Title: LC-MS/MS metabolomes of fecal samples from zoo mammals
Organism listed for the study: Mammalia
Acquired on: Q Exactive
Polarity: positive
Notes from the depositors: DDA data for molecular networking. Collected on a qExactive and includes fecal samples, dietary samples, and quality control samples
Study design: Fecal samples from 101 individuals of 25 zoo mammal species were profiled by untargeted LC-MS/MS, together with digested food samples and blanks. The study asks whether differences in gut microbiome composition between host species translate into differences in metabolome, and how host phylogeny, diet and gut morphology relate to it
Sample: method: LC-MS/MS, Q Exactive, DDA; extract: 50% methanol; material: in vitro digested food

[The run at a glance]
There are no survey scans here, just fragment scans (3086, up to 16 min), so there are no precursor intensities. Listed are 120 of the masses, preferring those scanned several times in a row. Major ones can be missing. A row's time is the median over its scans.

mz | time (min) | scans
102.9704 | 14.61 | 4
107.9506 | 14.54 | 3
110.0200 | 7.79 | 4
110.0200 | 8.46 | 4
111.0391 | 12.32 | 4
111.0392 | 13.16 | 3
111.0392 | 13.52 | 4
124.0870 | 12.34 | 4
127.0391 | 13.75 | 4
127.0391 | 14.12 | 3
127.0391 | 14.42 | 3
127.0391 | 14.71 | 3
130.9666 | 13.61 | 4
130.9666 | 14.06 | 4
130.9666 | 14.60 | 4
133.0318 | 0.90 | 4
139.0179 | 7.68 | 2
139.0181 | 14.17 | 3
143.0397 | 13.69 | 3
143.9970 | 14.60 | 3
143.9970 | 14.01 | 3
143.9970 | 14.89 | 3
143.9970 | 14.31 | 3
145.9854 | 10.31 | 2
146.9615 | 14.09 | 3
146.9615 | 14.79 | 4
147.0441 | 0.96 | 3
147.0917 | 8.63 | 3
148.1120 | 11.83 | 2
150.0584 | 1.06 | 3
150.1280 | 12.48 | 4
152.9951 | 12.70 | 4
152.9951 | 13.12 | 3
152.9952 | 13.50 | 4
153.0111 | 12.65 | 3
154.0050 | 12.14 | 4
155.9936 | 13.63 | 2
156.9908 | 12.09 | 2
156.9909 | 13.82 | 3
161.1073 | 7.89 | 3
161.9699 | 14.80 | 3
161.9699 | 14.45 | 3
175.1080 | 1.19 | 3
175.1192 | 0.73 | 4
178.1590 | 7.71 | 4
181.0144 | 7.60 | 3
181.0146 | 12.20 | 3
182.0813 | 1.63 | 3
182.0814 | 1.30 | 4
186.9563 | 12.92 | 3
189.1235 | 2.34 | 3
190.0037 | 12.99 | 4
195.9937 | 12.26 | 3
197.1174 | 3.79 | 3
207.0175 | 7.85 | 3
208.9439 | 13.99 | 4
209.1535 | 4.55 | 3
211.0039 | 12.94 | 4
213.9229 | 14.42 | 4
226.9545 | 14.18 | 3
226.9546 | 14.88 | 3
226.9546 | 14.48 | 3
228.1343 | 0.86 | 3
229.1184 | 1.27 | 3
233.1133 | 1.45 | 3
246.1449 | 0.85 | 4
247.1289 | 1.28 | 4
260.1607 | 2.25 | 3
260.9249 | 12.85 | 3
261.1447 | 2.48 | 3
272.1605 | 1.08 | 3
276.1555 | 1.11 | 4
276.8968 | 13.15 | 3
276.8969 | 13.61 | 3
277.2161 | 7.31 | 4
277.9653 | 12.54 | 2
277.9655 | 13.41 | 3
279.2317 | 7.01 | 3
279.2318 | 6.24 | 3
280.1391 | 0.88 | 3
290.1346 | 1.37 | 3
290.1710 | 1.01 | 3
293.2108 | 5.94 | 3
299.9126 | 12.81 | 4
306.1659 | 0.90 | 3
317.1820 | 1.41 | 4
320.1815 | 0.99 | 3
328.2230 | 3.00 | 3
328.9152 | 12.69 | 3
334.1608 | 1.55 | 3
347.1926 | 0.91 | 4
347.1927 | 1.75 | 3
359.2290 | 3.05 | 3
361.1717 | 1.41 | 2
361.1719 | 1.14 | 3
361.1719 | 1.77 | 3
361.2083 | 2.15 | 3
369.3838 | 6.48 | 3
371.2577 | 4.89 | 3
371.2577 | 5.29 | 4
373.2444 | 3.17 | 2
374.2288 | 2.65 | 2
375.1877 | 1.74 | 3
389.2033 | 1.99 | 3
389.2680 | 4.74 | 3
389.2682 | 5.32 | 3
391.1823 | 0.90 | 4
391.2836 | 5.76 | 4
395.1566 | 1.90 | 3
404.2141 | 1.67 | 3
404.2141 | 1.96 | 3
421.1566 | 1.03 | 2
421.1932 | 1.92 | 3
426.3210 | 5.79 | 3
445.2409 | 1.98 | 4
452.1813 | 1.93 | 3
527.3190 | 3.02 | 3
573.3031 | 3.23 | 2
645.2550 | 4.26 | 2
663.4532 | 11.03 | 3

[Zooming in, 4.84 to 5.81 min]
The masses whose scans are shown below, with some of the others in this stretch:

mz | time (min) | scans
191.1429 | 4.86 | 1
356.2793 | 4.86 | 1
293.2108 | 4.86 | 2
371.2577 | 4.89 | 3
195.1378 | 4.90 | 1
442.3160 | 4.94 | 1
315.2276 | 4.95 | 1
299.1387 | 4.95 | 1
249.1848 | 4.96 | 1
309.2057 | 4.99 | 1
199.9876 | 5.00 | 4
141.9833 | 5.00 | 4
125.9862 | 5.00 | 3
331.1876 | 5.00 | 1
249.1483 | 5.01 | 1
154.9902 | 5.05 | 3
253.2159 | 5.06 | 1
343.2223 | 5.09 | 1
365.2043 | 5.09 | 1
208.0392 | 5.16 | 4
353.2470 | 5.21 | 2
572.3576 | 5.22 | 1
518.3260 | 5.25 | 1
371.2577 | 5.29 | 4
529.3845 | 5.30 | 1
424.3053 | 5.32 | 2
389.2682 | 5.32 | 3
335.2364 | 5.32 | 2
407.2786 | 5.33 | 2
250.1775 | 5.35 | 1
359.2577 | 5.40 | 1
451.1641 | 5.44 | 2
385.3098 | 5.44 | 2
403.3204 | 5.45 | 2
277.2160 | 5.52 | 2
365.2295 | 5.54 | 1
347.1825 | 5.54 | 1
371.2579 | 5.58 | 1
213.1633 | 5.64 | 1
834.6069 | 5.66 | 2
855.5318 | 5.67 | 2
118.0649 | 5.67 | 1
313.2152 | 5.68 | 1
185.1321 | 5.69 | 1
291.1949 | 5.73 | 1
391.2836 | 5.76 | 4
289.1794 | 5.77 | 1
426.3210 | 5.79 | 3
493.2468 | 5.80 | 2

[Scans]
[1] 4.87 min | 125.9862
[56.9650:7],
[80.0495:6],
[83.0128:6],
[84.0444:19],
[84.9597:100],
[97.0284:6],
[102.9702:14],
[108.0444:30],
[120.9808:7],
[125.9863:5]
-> Likely calcium adduct ion: CaC3H4NO2+.

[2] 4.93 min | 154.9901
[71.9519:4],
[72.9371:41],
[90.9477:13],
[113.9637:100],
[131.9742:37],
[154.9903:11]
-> Likely inorganic or metal-containing ion.

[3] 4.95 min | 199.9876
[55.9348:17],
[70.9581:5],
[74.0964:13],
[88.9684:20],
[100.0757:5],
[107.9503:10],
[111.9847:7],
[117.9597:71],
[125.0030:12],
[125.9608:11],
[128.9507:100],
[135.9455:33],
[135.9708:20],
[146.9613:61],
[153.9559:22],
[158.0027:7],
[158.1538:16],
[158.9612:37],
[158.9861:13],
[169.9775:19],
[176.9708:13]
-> Likely inorganic or metal-containing ion.

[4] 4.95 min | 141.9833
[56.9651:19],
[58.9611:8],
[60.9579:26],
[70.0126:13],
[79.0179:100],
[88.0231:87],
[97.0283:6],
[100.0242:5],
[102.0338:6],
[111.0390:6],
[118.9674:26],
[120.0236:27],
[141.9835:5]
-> Low-mass fragments fit 79.0179 C5H3O+. No confident formula. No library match.

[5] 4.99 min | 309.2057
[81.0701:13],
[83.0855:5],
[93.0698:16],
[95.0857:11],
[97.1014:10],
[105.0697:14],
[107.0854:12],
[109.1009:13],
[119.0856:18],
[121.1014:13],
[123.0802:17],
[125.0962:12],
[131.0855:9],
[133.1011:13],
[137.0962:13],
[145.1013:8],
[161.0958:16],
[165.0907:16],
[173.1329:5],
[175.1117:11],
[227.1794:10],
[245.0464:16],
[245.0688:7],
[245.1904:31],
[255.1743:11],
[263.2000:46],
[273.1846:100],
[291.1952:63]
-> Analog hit: a known compound | C=CC1(C)CC(O)C2(CCC3C(C)(C(=O)O)CCCC3(C)C2=O)C1 | [M+H]+ | delta -26.0157 | -C2H2. Ion C18H29O4+, neutral C18H28O4. The scaffold is a hypothesis.
Assigned peaks:
  291.1952 C18H27O3+
  273.1846 C18H25O2+
  263.2000 C17H27O2+
  255.1743 C18H23O+
  245.1904 C17H25O+
  227.1794 C17H23+
  173.1329 C13H17+
  165.0907 C10H13O2+
  145.1013 C11H13+
  137.0962 C9H13O+
  133.1011 C10H13+
  131.0855 C10H11+
  123.0802 C8H11O+
  121.1014 C9H13+
  119.0856 C9H11+
  109.1009 C8H13+
  107.0854 C8H11+
  105.0697 C8H9+
  97.1014 C7H13+
  95.0857 C7H11+
  93.0698 C7H9+
  83.0855 C6H11+
  81.0701 C6H9+

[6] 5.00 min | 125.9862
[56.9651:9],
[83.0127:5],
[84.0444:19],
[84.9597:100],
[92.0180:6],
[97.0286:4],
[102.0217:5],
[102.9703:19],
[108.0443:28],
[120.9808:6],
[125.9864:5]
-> Likely calcium adduct ion: CaC3H4NO2+.

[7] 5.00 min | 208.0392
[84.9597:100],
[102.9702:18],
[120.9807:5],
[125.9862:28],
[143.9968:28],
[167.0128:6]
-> Likely calcium adduct ion: CaC7H10N3O2+.

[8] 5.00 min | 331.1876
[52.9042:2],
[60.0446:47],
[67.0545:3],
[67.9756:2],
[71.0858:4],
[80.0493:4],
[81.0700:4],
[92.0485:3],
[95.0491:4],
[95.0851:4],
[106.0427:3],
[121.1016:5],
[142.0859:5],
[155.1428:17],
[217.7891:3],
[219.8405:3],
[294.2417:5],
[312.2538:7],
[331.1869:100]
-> Ion formula C18H28NaO4+; adduct and structure open. Another ion of the same compound would help confirm this.

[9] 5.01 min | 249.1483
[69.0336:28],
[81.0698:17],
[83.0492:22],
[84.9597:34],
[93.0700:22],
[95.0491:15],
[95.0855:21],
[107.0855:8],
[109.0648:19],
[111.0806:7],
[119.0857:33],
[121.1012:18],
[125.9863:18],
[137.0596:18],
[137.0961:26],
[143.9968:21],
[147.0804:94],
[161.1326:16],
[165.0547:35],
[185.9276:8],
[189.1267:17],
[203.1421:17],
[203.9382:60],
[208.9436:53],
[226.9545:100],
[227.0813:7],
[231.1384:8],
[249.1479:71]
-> Ion formula C15H21O3+; adduct and structure open.
Assigned peaks:
  249.1479 C15H21O3+ precursor
  231.1384 C15H19O2+
  203.1421 C14H19O+
  189.1267 C13H17O+
  165.0547 C9H9O3+
  161.1326 C12H17+
  147.0804 C10H11O+
  137.0961 C9H13O+
  137.0596 C8H9O2+
  121.1012 C9H13+
  119.0857 C9H11+
  111.0806 C7H11O+
  109.0648 C7H9O+
  107.0855 C8H11+
  95.0855 C7H11+
  95.0491 C6H7O+
  93.0700 C7H9+
  83.0492 C5H7O+
  81.0698 C6H9+
  69.0336 C4H5O+
Candidates for C15H20O3 [M+H]+, with the chance of each:
  Glechomafuran, Cc1coc2c1CC1OC1(C)CCC1OC1(C)C2 (0.07)
  CC1=CC2CC3(O)OC(=O)C=C3C(C)(C)C2CC1 (0.03)
  not listed (0.90)

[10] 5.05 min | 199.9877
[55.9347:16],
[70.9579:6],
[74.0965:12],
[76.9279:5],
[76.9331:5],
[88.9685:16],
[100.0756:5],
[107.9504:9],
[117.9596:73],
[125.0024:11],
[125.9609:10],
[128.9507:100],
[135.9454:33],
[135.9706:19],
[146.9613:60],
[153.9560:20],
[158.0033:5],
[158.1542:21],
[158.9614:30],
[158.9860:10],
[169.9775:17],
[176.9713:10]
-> Likely inorganic or metal-containing ion.

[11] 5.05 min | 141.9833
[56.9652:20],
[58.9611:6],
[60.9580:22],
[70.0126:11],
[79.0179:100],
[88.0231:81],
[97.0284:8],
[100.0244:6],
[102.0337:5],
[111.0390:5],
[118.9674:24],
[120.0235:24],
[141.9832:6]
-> Low-mass fragments fit 79.0179 C5H3O+. No confident formula. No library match.

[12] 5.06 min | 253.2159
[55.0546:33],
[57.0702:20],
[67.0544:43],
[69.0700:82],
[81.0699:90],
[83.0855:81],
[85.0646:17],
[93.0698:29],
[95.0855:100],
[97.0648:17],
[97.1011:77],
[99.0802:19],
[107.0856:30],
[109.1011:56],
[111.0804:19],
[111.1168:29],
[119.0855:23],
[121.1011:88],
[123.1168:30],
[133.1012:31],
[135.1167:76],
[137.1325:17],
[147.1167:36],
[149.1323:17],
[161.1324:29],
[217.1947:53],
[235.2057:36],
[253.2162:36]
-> Ion formula C16H29O2+; adduct and structure open. Likely class: Fatty Acyls.
Assigned peaks:
  253.2162 C16H29O2+ precursor
  235.2057 C16H27O+
  217.1947 C16H25+
  149.1323 C11H17+
  137.1325 C10H17+
  135.1167 C10H15+
  133.1012 C10H13+
  123.1168 C9H15+
  121.1011 C9H13+
  119.0855 C9H11+
  111.1168 C8H15+
  111.0804 C7H11O+
  109.1011 C8H13+
  107.0856 C8H11+
  99.0802 C6H11O+
  97.1011 C7H13+
  97.0648 C6H9O+
  95.0855 C7H11+
  93.0698 C7H9+
  85.0646 C5H9O+
  83.0855 C6H11+
  81.0699 C6H9+
  69.0700 C5H9+
  67.0544 C5H7+
  57.0702 C4H9+
  55.0546 C4H7+

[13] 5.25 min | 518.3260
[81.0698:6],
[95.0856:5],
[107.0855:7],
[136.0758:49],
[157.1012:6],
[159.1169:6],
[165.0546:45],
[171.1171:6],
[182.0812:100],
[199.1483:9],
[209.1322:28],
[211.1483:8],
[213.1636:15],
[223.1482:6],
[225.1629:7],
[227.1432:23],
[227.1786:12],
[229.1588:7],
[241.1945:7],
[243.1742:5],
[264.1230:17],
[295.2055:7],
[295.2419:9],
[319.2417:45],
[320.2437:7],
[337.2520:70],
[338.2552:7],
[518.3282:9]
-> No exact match. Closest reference: Tyr-CA, CC(CCC(=O)NC(Cc1ccc(O)cc1)C(=O)O)C1CCC2C3C(O)CC4CC(O)CCC4(C)C3CC(O)C12C ([M+H-2H2O]+ 536.3370), shifted by -18.0106 (-H2O). Ion formula C33H44NO4+. Treat the relationship as a lead only.
Assigned peaks:
  518.3282 C33H44NO4+ precursor
  337.2520 C24H33O+
  319.2417 C24H31+
  295.2419 C22H31+
  295.2055 C21H27O+
  264.1230 C14H18NO4+
  243.1742 C17H23O+
  241.1945 C18H25+
  229.1588 C16H21O+
  227.1786 C17H23+
  227.1432 C16H19O+
  225.1629 C17H21+
  223.1482 C17H19+
  213.1636 C16H21+
  211.1483 C16H19+
  209.1322 C16H17+
  199.1483 C15H19+
  182.0812 C9H12NO3+
  165.0546 C9H9O3+
  159.1169 C12H15+
  136.0758 C8H10NO+
  107.0855 C8H11+
  95.0856 C7H11+

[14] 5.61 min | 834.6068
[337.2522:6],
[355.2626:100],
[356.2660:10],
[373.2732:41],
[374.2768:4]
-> Ion formula probably C48H84NO10+.
Assigned peaks:
  373.2732 C24H37O3+
  355.2626 C24H35O2+
  337.2522 C24H33O+

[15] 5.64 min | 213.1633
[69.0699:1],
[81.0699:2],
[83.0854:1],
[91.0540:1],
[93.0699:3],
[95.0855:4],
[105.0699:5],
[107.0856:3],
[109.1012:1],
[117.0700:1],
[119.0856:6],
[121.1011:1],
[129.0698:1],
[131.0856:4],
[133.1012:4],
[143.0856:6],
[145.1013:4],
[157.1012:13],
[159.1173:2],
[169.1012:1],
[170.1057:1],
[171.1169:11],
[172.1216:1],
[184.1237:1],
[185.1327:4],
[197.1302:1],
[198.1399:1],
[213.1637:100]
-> Ion formula C16H21+; adduct and structure open.
Assigned peaks:
  213.1637 C16H21+ precursor
  198.1399 C15H18+•
  185.1327 C14H17+
  171.1169 C13H15+
  169.1012 C13H13+
  159.1173 C12H15+
  157.1012 C12H13+
  145.1013 C11H13+
  143.0856 C11H11+
  133.1012 C10H13+
  131.0856 C10H11+
  129.0698 C10H9+
  121.1011 C9H13+
  119.0856 C9H11+
  117.0700 C9H9+
  109.1012 C8H13+
  107.0856 C8H11+
  105.0699 C8H9+
  95.0855 C7H11+
  93.0699 C7H9+
  91.0540 C7H7+
  83.0854 C6H11+
  81.0699 C6H9+
  69.0699 C5H9+

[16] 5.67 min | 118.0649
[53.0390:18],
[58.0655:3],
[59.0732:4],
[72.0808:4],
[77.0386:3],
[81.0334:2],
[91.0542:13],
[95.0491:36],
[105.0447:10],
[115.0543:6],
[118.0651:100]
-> Ion formula probably C8H8N+.

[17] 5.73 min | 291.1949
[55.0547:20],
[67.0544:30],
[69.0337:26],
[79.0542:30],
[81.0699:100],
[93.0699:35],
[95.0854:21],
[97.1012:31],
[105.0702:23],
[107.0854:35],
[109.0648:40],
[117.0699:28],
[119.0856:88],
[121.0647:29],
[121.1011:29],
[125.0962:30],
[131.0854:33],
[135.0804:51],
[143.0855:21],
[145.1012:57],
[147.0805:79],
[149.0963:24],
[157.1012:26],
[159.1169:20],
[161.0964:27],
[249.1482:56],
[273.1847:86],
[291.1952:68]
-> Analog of FA 18:4;O; mass difference -2.0157, -H2. Likely C18H26O3, observed as [M+H]+. Probably two fewer hydrogens (one more ring or double bond); the site is not known. The scaffold is a hypothesis.
Assigned peaks:
  291.1952 C18H27O3+ precursor
  273.1847 C18H25O2+
  161.0964 C11H13O+
  159.1169 C12H15+
  157.1012 C12H13+
  149.0963 C10H13O+
  147.0805 C10H11O+
  145.1012 C11H13+
  143.0855 C11H11+
  135.0804 C9H11O+
  131.0854 C10H11+
  125.0962 C8H13O+
  121.1011 C9H13+
  121.0647 C8H9O+
  119.0856 C9H11+
  117.0699 C9H9+
  109.0648 C7H9O+
  107.0854 C8H11+
  105.0702 C8H9+
  97.1012 C7H13+
  95.0854 C7H11+
  93.0699 C7H9+
  81.0699 C6H9+
  79.0542 C6H7+
  69.0337 C4H5O+
  67.0544 C5H7+
  55.0547 C4H7+

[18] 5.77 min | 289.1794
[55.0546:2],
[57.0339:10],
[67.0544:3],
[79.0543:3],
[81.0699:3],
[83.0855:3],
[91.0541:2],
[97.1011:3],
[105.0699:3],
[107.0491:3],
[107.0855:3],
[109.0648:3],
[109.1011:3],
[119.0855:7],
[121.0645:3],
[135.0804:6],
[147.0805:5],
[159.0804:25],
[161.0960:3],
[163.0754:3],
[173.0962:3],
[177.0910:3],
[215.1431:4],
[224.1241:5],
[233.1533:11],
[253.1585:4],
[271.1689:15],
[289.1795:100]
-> Ion formula C18H25O3+; adduct and structure open.
Assigned peaks:
  289.1795 C18H25O3+ precursor
  271.1689 C18H23O2+
  253.1585 C18H21O+
  233.1533 C15H21O2+
  215.1431 C15H19O+
  177.0910 C11H13O2+
  173.0962 C12H13O+
  163.0754 C10H11O2+
  161.0960 C11H13O+
  159.0804 C11H11O+
  147.0805 C10H11O+
  135.0804 C9H11O+
  121.0645 C8H9O+
  119.0855 C9H11+
  109.1011 C8H13+
  109.0648 C7H9O+
  107.0855 C8H11+
  107.0491 C7H7O+
  105.0699 C8H9+
  97.1011 C7H13+
  91.0541 C7H7+
  83.0855 C6H11+
  81.0699 C6H9+
  79.0543 C6H7+
  67.0544 C5H7+
  57.0339 C3H5O+
  55.0546 C4H7+

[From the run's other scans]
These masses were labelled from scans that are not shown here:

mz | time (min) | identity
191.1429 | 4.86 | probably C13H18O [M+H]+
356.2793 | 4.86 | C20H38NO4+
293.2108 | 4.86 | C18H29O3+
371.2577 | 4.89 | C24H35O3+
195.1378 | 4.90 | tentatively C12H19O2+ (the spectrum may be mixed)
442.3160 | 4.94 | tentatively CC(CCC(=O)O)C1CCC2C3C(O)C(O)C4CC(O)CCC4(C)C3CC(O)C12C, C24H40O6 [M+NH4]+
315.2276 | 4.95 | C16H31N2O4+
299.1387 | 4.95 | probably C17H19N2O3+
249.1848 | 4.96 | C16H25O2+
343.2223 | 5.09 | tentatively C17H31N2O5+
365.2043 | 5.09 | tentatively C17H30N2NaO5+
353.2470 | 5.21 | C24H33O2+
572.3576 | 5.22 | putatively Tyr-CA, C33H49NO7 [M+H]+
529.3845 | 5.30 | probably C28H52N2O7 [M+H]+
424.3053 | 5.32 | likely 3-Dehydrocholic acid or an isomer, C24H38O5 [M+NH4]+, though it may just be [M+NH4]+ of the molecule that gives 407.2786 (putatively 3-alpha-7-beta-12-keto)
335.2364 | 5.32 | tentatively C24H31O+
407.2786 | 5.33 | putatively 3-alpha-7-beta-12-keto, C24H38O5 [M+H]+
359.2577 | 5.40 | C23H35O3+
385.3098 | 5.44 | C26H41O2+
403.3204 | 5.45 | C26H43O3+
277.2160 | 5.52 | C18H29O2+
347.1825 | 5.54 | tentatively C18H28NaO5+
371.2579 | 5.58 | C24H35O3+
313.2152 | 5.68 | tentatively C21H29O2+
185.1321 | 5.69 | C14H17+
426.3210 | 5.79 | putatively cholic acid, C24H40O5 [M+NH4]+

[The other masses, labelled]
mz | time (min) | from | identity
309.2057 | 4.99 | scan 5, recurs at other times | probably C18H28O4 [M+H]+ (perhaps background, or a peak's tail)
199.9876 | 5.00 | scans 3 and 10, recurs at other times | probably an inorganic or metal-containing ion (perhaps background, or a peak's tail)
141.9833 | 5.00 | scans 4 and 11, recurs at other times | unknown (perhaps background, or a peak's tail)
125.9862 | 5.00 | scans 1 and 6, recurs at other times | probably a calcium adduct ion (perhaps background, or a peak's tail)
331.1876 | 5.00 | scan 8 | probably C18H28NaO4+
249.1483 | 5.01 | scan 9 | C15H21O3+
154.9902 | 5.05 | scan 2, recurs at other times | probably an inorganic or metal-containing ion (perhaps background, or a peak's tail)
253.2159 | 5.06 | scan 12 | C16H29O2+
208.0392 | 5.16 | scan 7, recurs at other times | probably a calcium adduct ion (perhaps background, or a peak's tail)
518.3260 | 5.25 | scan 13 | C33H44NO4+
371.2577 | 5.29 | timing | probably [M+H-2H2O]+ of the molecule that gives 407.2786 (putatively 3-alpha-7-beta-12-keto)
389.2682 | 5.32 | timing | probably [M+H-H2O]+ of the molecule that gives 407.2786 (putatively 3-alpha-7-beta-12-keto)
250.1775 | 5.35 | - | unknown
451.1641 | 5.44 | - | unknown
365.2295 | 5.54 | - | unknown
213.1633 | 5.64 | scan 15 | C16H21+
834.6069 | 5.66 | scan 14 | tentatively C48H84NO10+
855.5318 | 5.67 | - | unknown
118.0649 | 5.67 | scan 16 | tentatively C8H8N+
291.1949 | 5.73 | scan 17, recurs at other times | probably C18H26O3 [M+H]+ (perhaps background, or a peak's tail)
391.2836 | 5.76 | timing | probably [M+H-H2O]+ of the molecule that gives 426.3210 (putatively cholic acid)
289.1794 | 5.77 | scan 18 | C18H25O3+
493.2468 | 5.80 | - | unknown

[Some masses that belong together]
- At 5.33 min, 3 masses probably come from one molecule, putatively 3-alpha-7-beta-12-keto (C24H38O5): 407.2786 [M+H]+, 389.2682 [M+H-H2O]+ and 371.2577 [M+H-2H2O]+.
- At 5.79 min, 2 masses probably come from one molecule, putatively cholic acid (C24H40O5): 426.3210 [M+NH4]+ and 391.2836 [M+H-H2O]+.